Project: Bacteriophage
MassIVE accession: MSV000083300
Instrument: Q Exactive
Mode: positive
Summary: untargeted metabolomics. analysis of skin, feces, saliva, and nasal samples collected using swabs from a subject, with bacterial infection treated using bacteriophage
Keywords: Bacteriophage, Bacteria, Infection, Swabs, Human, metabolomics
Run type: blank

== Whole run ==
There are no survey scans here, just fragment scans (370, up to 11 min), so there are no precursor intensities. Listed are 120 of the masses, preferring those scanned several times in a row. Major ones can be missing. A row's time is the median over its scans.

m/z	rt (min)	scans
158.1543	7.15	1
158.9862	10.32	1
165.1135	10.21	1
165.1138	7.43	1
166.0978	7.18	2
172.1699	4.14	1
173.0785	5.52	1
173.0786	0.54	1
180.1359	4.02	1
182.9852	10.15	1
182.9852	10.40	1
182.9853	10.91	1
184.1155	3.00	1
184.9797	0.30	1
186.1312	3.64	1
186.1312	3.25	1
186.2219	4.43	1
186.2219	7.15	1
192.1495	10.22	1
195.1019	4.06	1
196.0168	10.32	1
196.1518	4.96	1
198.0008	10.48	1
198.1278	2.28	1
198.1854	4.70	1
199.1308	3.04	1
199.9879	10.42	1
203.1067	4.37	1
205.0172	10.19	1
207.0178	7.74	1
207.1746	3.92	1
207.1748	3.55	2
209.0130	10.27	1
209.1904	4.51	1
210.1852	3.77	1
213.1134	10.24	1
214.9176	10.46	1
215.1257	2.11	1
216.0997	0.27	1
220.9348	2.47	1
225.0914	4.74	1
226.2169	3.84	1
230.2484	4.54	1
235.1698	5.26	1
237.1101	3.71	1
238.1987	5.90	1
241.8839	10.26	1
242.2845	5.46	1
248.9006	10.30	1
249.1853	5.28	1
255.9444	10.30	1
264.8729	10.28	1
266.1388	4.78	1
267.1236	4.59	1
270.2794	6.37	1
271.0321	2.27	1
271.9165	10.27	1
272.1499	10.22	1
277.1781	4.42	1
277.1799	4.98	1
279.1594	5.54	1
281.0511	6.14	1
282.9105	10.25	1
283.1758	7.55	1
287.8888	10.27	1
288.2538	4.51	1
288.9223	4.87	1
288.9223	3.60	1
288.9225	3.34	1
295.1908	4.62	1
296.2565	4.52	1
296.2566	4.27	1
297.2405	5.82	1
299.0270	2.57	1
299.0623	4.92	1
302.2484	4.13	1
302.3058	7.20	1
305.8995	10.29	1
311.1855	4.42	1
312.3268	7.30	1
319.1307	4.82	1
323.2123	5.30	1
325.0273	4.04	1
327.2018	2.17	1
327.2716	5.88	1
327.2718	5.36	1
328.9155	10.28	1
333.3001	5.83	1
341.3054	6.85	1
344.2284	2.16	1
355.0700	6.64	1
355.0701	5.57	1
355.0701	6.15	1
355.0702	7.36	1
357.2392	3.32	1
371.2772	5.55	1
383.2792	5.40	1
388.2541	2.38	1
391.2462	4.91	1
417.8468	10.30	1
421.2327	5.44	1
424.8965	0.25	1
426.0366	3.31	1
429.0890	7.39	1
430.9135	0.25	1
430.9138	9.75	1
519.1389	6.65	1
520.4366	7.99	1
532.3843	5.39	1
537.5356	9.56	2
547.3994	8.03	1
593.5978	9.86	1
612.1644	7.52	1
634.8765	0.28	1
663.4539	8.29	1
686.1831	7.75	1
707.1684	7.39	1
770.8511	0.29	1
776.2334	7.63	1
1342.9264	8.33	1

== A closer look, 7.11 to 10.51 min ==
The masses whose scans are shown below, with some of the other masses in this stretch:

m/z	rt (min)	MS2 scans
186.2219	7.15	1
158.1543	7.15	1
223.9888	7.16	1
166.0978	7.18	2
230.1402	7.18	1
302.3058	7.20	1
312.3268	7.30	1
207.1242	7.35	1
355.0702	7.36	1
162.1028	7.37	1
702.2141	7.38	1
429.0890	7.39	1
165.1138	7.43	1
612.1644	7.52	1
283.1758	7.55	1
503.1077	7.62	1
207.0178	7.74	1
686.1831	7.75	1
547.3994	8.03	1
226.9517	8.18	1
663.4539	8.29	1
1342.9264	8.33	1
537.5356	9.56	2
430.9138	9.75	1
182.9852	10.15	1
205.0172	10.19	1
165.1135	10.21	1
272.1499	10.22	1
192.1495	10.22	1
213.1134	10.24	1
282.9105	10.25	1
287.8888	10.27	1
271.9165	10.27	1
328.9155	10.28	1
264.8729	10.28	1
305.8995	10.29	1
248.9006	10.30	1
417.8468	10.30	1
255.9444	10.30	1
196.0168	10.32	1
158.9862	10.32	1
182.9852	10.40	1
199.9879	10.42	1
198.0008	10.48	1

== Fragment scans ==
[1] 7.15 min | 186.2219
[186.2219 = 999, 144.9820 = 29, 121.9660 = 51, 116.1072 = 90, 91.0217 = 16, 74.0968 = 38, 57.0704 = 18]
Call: Best ion formula, uncertain: C12H28N+.

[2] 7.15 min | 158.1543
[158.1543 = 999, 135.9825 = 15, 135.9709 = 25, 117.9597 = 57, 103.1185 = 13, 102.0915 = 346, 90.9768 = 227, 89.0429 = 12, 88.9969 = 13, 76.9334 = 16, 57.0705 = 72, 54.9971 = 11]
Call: C9H20NO+; most likely C9H19NO as [M+H]+. No structure assigned. Confidence 0.78.
Peak assignments: m/z 57.0705 C4H9+; m/z 102.0915 C5H12NO+; m/z 158.1543 C9H20NO+ precursor

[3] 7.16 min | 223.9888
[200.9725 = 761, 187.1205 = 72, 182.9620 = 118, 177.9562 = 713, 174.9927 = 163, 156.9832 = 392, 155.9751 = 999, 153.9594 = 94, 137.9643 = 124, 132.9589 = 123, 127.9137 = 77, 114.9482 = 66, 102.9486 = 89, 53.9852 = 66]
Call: Reads as inorganic or metal-containing ion. Confidence 0.80.

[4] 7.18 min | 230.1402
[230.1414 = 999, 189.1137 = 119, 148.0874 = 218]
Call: Ion formula C12H16N5+; adduct and structure open. This scan alone may not settle the call. Confidence 0.96.
Peak assignments: m/z 148.0874 C8H10N3+; m/z 189.1137 C10H13N4+; m/z 230.1414 C12H16N5+ precursor

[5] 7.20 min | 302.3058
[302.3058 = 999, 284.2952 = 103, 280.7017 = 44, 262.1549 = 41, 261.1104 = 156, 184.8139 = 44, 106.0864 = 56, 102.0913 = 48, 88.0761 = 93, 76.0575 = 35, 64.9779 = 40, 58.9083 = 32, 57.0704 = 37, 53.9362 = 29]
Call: Ion formula C18H40NO2+; adduct and structure open.

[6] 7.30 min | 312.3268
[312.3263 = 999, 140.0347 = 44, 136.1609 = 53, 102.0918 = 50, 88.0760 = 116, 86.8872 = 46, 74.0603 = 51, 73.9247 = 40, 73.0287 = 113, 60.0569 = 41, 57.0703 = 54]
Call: C20H42NO+; most likely C20H41NO as [M+H]+. No structure assigned. Confidence 0.80.
Ranked candidates for C20H41NO [M+H]+: 4-hexadecylmorpholine, CCCCCCCCCCCCCCCCN1CCOCC1, p=0.39; Icosanamide, CCCCCCCCCCCCCCCCCCCC(N)=O, p=0.17; N,N-bis(2-ethylhexyl)butanamide, CCCCC(CC)CN(CC(CC)CCCC)C(=O)CCC, p=0.04; none of these, p=0.40
Peak assignments: m/z 57.0703 C4H9+; m/z 74.0603 C3H8NO+; m/z 88.0760 C4H10NO+; m/z 102.0918 C5H12NO+; m/z 312.3263 C20H42NO+ precursor

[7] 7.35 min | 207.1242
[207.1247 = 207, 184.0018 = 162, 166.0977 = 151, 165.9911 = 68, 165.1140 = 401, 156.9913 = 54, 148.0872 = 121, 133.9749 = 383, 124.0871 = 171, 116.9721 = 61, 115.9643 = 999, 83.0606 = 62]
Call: Ion formula C10H15N4O+; adduct and structure open. Another ion of the same compound would help confirm this. Some main peaks are unassigned, so the spectrum may be mixed.

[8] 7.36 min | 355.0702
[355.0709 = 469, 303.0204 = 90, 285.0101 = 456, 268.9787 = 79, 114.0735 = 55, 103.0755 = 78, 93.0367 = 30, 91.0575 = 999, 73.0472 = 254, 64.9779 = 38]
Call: Reads as siloxane background ion. Confidence 0.95.

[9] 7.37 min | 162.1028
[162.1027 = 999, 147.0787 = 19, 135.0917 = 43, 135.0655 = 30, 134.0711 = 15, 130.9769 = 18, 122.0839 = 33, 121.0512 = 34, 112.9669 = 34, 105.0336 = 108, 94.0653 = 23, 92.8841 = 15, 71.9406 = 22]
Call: Neutral losses: HCN to 135.0917, C2H4 to 134.0711.

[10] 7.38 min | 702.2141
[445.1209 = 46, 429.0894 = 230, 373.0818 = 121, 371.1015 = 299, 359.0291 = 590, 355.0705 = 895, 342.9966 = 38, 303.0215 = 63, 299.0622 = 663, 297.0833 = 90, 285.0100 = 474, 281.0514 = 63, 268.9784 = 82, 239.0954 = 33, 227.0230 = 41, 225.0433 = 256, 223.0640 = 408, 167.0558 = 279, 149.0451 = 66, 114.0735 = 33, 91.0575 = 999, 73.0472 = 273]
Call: Reads as siloxane background ion. Confidence 0.95.

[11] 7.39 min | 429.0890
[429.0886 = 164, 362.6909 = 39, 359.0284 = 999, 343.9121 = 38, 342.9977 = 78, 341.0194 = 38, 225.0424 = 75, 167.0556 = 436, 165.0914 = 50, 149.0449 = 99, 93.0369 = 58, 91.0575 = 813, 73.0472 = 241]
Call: Reads as siloxane background ion. Confidence 0.95.

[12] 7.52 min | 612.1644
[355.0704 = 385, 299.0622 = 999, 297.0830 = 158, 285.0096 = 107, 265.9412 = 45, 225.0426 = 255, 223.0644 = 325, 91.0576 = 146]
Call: Reads as siloxane background ion. Confidence 0.95.

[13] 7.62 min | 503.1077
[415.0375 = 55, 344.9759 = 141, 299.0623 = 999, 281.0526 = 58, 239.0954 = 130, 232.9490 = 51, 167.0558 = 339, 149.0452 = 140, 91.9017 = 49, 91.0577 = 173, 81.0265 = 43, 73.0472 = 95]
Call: Reads as siloxane background ion. Confidence 0.95.

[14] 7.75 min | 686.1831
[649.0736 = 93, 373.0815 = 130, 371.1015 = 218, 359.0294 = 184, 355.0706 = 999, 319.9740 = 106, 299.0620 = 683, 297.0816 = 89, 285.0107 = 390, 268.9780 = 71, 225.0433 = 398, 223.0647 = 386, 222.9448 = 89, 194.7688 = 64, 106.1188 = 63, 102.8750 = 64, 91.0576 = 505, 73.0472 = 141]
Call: Reads as siloxane background ion. Confidence 0.95.

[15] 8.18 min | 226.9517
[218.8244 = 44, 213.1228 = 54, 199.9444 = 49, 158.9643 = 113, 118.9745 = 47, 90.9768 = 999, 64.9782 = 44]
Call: Reads as salt cluster ion. Confidence 0.65.

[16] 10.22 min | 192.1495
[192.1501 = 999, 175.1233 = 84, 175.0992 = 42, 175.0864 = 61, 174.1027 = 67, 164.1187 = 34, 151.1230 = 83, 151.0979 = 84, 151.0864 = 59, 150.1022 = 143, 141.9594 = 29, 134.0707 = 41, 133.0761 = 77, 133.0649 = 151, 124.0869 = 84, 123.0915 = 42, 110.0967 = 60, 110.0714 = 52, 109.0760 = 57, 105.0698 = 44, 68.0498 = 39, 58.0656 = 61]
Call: Best ion formula, uncertain: C11H18N3+. The call may need more than this one scan. Confidence 0.57.
Peak assignments: m/z 58.0656 C3H8N+; m/z 68.0498 C4H6N+; m/z 105.0698 C8H9+; m/z 109.0760 C6H9N2+; m/z 110.0714 C5H8N3+; m/z 110.0967 C7H12N+; m/z 123.0915 C7H11N2+; m/z 124.0869 C6H10N3+; m/z 133.0761 C8H9N2+; m/z 150.1022 C8H12N3+; m/z 151.1230 C9H15N2+; m/z 164.1187 C9H14N3+; m/z 175.1233 C11H15N2+; m/z 192.1501 C11H18N3+ precursor

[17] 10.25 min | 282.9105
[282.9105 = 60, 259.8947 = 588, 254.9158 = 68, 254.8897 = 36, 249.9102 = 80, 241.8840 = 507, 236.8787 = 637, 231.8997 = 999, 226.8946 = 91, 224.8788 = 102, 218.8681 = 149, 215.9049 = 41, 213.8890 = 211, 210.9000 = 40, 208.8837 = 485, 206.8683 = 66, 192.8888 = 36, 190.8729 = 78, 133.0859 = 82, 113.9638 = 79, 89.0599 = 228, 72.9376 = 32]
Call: Reads as inorganic or metal-containing ion. Confidence 0.80.

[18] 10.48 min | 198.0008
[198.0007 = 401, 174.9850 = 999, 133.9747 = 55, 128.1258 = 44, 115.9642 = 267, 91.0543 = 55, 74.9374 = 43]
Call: Reads as inorganic or metal-containing ion. Confidence 0.80.

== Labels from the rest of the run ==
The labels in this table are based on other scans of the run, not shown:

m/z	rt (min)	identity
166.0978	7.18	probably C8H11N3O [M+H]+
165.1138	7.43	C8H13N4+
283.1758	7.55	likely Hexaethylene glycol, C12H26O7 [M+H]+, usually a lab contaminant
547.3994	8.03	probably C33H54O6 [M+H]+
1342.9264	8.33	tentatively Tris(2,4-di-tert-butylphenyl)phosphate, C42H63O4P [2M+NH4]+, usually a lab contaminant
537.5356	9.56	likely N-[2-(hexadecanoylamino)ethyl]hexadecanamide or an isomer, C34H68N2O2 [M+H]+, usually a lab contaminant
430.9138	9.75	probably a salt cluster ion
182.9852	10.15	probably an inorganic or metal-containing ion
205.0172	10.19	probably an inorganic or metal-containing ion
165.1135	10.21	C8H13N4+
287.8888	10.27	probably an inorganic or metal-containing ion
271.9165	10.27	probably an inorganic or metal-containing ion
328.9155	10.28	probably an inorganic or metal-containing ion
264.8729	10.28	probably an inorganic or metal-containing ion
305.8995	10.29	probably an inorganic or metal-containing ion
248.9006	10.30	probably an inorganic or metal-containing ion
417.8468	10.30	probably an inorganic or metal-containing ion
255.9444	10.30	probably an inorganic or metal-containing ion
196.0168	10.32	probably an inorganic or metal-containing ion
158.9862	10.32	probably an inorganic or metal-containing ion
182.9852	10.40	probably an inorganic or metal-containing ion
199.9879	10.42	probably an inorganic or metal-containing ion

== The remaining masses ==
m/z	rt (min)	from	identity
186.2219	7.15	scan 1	tentatively C12H28N+
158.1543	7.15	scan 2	probably C9H19NO [M+H]+
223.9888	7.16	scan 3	probably an inorganic or metal-containing ion
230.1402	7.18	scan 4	probably C12H16N5+
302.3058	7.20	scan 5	probably C18H40NO2+
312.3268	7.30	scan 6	probably C20H41NO [M+H]+
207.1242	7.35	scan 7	probably C10H15N4O+ (the spectrum may be mixed)
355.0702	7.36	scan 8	probably a siloxane background ion
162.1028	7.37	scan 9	no label
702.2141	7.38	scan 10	probably a siloxane background ion
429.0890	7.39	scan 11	probably a siloxane background ion
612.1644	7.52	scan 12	probably a siloxane background ion
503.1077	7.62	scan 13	probably a siloxane background ion
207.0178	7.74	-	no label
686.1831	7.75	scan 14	probably a siloxane background ion
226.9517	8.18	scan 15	probably a salt cluster ion
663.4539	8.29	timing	probably [M+H]+ of the molecule that gives 1342.9264 (tentatively Tris(2,4-di-tert-butylphenyl)phosphate), usually a lab contaminant
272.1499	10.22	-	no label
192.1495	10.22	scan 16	tentatively C11H18N3+
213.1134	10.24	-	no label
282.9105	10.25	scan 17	probably an inorganic or metal-containing ion
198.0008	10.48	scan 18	probably an inorganic or metal-containing ion

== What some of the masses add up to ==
- At 8.33 min, 2 masses probably come from one molecule, tentatively Tris(2,4-di-tert-butylphenyl)phosphate (C42H63O4P), usually a lab contaminant: 1342.9264 [2M+NH4]+ and 663.4539 [M+H]+.